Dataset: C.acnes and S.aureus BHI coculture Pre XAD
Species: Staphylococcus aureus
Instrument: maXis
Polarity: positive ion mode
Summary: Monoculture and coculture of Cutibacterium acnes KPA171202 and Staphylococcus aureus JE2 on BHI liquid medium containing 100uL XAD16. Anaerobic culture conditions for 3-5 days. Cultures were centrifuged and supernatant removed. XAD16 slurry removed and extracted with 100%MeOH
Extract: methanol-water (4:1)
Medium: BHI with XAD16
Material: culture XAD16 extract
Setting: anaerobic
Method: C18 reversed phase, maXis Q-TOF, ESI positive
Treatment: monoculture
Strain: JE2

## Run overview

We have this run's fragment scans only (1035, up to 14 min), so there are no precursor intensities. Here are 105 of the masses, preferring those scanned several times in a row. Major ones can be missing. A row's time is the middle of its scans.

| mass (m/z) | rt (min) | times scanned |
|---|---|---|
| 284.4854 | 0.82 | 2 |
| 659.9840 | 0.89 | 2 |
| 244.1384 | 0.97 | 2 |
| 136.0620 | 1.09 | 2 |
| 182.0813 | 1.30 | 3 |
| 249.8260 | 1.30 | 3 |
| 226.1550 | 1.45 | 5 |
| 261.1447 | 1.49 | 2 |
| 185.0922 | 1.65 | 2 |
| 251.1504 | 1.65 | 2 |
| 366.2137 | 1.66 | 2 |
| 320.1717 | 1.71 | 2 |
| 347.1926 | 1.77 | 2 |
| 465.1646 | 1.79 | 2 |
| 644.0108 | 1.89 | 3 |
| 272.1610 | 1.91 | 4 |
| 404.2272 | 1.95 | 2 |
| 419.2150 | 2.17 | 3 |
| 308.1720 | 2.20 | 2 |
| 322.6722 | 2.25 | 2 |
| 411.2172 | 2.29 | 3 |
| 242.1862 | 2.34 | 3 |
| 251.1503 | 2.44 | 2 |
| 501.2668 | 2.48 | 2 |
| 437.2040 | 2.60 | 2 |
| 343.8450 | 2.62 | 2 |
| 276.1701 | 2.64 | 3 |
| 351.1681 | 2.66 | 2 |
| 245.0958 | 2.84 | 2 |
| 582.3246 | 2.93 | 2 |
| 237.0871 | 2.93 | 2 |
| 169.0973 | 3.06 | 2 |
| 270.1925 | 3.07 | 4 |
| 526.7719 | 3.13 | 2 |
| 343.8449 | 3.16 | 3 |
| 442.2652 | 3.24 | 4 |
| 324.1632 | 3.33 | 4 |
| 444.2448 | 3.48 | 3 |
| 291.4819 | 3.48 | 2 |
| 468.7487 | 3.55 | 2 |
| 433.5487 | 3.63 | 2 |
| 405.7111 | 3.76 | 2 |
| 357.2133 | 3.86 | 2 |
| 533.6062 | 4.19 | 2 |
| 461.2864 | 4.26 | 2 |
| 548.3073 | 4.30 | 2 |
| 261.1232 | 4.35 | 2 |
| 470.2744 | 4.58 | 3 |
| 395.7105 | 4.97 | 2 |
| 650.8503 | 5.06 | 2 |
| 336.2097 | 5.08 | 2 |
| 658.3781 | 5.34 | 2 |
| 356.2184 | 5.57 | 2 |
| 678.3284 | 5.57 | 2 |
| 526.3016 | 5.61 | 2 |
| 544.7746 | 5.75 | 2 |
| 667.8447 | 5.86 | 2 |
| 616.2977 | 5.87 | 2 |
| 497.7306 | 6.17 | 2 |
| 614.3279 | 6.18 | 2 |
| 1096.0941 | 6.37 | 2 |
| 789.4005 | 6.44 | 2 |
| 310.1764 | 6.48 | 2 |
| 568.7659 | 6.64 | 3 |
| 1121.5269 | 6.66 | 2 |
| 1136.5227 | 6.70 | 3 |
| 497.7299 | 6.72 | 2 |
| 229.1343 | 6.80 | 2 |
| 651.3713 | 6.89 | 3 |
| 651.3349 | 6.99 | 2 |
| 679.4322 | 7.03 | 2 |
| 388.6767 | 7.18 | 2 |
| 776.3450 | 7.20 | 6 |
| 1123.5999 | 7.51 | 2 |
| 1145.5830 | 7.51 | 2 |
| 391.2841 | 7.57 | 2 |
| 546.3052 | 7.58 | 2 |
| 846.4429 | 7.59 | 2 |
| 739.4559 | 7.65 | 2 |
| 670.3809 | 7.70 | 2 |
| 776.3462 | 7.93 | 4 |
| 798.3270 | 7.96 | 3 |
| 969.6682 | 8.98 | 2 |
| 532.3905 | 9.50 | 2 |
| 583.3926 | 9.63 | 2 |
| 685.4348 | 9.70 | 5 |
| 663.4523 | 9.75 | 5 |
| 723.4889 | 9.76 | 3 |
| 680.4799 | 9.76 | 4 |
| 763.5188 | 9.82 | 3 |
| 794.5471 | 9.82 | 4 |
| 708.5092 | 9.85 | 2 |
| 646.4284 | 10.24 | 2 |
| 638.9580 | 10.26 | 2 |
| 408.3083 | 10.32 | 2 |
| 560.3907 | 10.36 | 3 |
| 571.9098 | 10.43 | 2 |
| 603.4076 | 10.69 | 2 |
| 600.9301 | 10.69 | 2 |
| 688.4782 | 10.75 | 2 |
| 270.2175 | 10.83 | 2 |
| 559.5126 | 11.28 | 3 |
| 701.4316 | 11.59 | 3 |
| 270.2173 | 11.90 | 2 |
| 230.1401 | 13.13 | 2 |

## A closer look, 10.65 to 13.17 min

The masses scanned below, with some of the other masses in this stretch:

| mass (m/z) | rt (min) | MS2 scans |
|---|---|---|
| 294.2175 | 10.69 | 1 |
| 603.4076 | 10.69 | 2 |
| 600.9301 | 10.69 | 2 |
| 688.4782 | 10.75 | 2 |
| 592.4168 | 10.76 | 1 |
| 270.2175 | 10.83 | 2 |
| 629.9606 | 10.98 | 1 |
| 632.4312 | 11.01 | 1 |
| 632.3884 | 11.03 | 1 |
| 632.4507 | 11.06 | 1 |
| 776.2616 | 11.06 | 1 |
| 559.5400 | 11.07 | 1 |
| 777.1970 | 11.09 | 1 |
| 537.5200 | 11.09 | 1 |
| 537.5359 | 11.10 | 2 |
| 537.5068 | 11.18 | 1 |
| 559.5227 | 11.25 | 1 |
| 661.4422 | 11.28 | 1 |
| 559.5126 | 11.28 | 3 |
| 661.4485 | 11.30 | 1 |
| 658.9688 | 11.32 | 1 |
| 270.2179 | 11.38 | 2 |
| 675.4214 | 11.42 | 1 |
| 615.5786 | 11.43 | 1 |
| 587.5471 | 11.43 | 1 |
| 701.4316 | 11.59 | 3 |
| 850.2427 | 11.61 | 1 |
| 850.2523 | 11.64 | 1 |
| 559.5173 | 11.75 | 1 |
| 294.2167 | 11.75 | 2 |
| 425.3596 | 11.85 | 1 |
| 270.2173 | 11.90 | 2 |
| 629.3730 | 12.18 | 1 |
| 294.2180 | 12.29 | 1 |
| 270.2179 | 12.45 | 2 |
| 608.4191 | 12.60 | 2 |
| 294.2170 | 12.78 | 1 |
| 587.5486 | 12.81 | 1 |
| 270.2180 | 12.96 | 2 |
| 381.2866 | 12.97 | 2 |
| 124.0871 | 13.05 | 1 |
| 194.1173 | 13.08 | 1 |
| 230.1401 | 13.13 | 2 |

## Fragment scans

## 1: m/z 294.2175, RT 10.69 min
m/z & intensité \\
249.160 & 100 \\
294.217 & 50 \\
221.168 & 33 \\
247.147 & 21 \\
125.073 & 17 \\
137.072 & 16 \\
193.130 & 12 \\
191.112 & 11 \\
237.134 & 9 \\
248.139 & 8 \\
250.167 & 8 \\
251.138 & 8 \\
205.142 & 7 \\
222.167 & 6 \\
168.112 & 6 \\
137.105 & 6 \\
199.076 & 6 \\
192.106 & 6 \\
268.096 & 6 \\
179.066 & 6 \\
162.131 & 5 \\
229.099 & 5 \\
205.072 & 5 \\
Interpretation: Precursor loses C2H7N to 249.160. Best ion formula, uncertain: C16H28N3O2+. A better scan would help confirm this.

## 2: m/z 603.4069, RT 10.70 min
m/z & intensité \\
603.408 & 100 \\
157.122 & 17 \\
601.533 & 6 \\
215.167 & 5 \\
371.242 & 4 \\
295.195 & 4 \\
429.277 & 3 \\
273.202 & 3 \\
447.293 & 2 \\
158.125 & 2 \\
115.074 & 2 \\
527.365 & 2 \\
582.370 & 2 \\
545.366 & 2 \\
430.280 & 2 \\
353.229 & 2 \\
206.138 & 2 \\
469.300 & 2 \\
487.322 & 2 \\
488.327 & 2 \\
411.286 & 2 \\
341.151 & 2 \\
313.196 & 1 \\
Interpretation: Best ion formula, uncertain: C30H60NaO10+. A better scan would help confirm this.

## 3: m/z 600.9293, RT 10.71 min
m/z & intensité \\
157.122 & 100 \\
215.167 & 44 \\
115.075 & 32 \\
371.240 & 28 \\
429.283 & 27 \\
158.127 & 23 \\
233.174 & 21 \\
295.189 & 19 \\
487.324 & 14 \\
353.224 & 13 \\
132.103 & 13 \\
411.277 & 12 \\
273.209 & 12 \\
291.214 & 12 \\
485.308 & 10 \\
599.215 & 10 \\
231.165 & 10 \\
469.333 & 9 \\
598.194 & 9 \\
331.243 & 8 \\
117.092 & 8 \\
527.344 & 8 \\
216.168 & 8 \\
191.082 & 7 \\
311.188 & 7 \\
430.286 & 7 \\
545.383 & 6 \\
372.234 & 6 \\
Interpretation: By mass alone: 132.103 C6H14NO2+, 117.092 C6H13O2+. Formula: undetermined. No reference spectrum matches.

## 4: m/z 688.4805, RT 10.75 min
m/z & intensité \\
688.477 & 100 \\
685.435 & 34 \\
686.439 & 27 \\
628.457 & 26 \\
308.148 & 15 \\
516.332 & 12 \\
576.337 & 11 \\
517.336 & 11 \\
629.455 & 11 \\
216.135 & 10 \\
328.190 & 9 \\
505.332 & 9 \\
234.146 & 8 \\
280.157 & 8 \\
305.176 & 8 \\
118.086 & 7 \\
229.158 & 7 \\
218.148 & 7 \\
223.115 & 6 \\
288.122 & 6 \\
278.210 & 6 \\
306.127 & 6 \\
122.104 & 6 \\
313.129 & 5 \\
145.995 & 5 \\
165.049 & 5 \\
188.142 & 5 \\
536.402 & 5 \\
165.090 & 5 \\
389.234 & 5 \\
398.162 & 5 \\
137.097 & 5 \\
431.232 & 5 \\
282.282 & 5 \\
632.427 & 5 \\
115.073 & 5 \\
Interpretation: Best ion formula, uncertain: C40H66NO8+. A better scan would help confirm this.

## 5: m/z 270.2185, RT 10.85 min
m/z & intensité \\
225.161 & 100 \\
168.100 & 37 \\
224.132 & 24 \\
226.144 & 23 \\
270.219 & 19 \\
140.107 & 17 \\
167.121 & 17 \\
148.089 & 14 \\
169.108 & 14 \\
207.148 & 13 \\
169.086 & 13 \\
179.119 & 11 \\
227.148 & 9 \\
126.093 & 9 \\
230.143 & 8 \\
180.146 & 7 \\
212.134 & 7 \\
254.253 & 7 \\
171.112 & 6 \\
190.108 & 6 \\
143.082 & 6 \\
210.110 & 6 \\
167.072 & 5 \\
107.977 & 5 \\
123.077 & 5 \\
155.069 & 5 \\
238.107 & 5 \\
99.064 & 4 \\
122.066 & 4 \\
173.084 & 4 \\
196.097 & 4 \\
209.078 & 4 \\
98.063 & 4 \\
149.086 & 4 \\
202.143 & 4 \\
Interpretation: Precursor loses C2H7N to 225.161. Ion formula C14H28N3O2+; adduct and structure open. A better scan would help confirm this.

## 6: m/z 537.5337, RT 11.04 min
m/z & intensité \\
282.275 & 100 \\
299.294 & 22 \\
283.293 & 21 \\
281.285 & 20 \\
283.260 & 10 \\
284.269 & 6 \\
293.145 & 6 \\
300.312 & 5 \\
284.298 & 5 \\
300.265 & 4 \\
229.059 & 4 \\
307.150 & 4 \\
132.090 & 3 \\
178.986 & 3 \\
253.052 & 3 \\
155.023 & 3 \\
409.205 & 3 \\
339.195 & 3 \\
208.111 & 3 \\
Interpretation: Assigned product ions: 299.294 C19H39O2+, 281.285 C19H37O+. Best ion formula, uncertain: C34H69N2O2+. Some main peaks are unassigned, so the spectrum may be mixed.

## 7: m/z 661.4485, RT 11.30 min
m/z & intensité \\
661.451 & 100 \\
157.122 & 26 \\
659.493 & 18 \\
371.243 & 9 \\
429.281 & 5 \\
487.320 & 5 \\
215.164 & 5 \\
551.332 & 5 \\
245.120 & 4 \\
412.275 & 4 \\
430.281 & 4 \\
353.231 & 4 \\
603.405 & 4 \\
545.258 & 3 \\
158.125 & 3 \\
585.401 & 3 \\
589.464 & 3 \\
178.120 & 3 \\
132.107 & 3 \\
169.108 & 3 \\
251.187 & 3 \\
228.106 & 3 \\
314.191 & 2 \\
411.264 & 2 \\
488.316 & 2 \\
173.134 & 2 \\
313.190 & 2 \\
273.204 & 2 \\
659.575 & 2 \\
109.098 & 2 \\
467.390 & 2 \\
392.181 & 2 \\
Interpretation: By mass alone: 173.134 C13H17+, 169.108 C7H13N4O+. Formula: undetermined. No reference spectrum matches.

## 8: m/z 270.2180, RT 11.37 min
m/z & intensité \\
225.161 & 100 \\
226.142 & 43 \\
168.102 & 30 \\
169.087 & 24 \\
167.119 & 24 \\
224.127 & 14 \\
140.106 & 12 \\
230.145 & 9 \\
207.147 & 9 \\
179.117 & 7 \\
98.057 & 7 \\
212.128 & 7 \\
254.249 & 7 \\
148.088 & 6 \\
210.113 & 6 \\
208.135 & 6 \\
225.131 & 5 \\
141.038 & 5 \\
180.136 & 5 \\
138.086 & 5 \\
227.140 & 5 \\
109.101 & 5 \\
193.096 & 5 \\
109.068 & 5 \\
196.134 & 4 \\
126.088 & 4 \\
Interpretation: Precursor loses C2H7N to 225.161. Likely formula C14H27N3O2 ([M+H]+, ion C14H28N3O2+). A better scan would help confirm this. Estimated probability 0.80.

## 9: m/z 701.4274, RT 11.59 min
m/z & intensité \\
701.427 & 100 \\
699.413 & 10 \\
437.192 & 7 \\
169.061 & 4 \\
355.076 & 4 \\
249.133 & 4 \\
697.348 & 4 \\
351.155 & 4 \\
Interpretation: Best ion formula, uncertain: C40H61O10+. A better scan would help confirm this.

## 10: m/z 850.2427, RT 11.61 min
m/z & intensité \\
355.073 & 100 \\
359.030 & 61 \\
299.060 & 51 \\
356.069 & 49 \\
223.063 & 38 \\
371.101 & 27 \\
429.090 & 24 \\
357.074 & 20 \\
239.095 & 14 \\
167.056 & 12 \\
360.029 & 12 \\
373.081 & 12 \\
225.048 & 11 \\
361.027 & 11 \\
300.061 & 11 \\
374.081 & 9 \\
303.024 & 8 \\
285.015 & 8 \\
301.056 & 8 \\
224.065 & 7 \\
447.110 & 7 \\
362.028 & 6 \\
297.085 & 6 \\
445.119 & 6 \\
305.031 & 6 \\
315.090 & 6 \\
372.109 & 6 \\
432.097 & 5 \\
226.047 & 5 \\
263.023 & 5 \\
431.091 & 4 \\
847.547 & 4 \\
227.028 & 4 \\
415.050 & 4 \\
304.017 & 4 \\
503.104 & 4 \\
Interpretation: Reads as siloxane background ion. Estimated probability 0.95.

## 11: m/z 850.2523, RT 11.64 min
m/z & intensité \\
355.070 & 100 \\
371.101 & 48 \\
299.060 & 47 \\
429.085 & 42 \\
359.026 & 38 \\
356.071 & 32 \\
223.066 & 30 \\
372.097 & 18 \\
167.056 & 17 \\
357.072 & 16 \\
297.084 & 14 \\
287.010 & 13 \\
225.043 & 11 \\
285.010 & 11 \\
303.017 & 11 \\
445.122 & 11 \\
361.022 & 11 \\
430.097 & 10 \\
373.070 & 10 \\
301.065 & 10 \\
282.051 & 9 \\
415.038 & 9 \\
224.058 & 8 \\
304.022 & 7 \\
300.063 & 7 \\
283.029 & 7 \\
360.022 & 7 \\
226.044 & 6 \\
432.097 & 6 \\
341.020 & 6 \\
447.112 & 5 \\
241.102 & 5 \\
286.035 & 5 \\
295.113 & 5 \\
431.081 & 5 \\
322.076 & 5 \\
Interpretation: Reads as siloxane background ion. Estimated probability 0.95.

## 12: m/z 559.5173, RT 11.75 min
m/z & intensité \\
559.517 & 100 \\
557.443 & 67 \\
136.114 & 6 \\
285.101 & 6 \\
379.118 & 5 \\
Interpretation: Best ion formula, uncertain: C34H68N2NaO2+. This ion alone may not settle the call.

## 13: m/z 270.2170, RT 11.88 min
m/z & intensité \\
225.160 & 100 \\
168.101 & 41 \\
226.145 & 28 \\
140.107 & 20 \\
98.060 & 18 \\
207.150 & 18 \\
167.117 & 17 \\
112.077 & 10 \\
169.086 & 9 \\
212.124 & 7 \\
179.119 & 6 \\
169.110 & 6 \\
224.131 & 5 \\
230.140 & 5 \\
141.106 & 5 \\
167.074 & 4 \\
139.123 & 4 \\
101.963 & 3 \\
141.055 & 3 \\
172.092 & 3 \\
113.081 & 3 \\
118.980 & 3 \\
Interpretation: Precursor loses C2H7N to 225.160. Ion formula C14H28N3O2+; adduct and structure open. A better scan would help confirm this. Estimated probability 0.91.

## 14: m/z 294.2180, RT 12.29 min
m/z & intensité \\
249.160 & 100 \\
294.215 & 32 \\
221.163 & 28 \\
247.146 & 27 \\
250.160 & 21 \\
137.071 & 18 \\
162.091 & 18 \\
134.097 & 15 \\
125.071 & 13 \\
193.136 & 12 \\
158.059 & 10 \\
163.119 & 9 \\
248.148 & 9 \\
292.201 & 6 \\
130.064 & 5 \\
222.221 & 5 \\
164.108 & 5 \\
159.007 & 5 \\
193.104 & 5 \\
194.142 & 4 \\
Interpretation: By mass alone: 134.097 C9H12N+, 125.071 C6H9N2O+. Ranked ion formulas (unconfirmed): C16H28N3O2+, score 0.09. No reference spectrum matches.

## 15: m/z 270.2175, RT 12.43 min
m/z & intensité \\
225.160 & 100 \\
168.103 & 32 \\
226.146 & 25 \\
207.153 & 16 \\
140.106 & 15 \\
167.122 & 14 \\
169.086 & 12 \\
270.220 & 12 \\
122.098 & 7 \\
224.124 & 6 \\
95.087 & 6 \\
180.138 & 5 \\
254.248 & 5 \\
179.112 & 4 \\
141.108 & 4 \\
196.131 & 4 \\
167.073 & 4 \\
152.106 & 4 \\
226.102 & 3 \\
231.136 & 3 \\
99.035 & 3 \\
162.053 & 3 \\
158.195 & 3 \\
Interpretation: Precursor loses C2H7N to 225.160. Likely formula C14H27N3O2 ([M+H]+, ion C14H28N3O2+). A better scan would help confirm this. Estimated probability 0.84.

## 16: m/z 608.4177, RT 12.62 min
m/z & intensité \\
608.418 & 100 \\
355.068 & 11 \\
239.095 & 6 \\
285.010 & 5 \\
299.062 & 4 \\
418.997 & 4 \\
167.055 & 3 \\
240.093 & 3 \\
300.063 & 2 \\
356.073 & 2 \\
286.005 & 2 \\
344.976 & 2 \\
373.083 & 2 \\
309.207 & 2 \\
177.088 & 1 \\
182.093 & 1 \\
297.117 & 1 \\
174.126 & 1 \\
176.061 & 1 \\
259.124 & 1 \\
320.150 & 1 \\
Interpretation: Reads as siloxane background ion. Estimated probability 0.95.

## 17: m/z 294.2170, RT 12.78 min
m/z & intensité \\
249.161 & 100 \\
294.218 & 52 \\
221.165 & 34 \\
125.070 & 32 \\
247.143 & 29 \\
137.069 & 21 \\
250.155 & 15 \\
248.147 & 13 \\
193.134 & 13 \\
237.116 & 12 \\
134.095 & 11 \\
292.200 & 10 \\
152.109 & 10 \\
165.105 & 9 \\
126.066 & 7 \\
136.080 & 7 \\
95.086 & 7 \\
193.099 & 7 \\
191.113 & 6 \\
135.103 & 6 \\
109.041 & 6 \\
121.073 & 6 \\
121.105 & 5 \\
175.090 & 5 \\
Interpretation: Precursor loses C2H7N to 249.161. By mass alone: 126.066 C5H8N3O+, 95.086 C7H11+. Formula: undetermined. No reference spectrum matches.

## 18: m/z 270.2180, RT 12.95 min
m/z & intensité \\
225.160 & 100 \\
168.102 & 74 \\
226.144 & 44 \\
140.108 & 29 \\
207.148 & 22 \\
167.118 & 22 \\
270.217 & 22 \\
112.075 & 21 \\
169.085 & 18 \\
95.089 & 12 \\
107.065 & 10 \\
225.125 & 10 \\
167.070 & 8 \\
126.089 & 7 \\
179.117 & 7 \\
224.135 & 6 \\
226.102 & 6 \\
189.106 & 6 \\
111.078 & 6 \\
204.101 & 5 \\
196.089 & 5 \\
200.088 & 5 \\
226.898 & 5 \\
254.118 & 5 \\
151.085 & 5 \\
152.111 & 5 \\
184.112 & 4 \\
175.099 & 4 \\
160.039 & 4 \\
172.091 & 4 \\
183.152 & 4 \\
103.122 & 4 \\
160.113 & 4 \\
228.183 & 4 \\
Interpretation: Precursor loses C2H7N to 225.160. Likely formula C14H27N3O2 ([M+H]+, ion C14H28N3O2+). A better scan would help confirm this. Estimated probability 0.80.

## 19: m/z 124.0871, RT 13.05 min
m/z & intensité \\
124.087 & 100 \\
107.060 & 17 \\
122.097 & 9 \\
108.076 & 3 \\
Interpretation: Precursor loses NH3 to 107.060. Likely formula C6H9N3 ([M+H]+, ion C6H10N3+). Estimated probability 0.88.
Candidates for C6H9N3 [M+H]+, with the chance of each: benzene-1,3,5-triamine, Nc1cc(N)cc(N)c1, p=0.34 | benzene-1,2,4-triamine, Nc1ccc(N)c(N)c1, p=0.17 | other, p=0.49

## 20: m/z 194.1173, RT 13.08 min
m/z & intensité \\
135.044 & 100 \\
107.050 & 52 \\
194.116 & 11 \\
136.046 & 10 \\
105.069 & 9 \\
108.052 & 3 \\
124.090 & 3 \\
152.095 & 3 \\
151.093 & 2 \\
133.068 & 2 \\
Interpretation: Precursor loses C3H9N to 135.044. Ion formula C11H16NO2+; adduct and structure open. A better scan would help confirm this. Estimated probability 0.98.
Candidates for C11H16NO2 [M]+, with the chance of each: (4-carboxyphenyl)methyl-trimethylazanium, C[N+](C)(C)Cc1ccc(C(=O)O)cc1, p=0.24 | other, p=0.76

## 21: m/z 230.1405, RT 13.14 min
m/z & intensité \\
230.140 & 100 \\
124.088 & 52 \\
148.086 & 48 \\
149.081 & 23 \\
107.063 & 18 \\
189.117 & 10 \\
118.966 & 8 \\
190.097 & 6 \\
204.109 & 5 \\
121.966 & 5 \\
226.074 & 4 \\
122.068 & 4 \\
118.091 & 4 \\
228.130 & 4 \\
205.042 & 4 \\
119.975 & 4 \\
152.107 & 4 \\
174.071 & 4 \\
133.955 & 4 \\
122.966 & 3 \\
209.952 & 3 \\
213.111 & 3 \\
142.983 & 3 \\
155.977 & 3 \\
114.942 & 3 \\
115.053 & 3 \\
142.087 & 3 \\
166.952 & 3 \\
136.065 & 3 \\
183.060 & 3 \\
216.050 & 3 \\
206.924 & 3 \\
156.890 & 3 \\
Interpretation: Best ion formula, uncertain: C12H16N5+. This spectrum alone may not be enough to confirm it. Estimated probability 0.68.

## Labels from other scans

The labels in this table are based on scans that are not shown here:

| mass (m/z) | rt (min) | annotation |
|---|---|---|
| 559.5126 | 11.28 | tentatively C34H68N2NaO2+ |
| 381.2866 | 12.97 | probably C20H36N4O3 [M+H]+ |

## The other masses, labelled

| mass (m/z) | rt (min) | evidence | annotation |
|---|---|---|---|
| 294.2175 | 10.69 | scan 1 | tentatively C16H28N3O2+ |
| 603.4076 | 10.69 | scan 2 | tentatively C30H60NaO10+ |
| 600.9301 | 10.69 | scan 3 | no label |
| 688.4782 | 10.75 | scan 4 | tentatively C40H66NO8+ |
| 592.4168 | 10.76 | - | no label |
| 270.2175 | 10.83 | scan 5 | probably C14H28N3O2+ |
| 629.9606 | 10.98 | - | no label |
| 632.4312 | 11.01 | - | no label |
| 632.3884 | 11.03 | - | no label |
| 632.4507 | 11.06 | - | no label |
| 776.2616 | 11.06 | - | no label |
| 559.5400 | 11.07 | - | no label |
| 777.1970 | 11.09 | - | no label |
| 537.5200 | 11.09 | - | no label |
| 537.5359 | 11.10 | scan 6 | tentatively C34H69N2O2+ (the spectrum may be mixed) |
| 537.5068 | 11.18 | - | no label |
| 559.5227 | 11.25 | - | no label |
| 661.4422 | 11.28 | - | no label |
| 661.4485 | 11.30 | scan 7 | no label |
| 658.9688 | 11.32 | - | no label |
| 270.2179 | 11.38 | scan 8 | probably C14H27N3O2 [M+H]+ |
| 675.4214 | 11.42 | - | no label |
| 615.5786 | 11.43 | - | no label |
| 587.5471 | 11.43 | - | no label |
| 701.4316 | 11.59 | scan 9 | tentatively C40H61O10+ |
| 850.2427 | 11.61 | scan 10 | probably a siloxane background ion |
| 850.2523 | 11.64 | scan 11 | probably a siloxane background ion |
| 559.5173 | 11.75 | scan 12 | tentatively C34H68N2NaO2+ |
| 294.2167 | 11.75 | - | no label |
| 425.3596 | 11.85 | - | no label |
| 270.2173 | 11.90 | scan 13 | probably C14H28N3O2+ |
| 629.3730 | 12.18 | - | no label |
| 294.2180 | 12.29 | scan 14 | no label |
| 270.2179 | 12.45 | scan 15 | probably C14H27N3O2 [M+H]+ |
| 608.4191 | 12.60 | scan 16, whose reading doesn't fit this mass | no label |
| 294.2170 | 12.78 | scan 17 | no label |
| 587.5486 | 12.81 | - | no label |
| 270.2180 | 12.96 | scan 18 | probably C14H27N3O2 [M+H]+ |
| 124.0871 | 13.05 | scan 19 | probably C6H9N3 [M+H]+ |
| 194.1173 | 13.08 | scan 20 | probably C11H16NO2+ |
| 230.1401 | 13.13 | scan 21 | tentatively C12H16N5+ |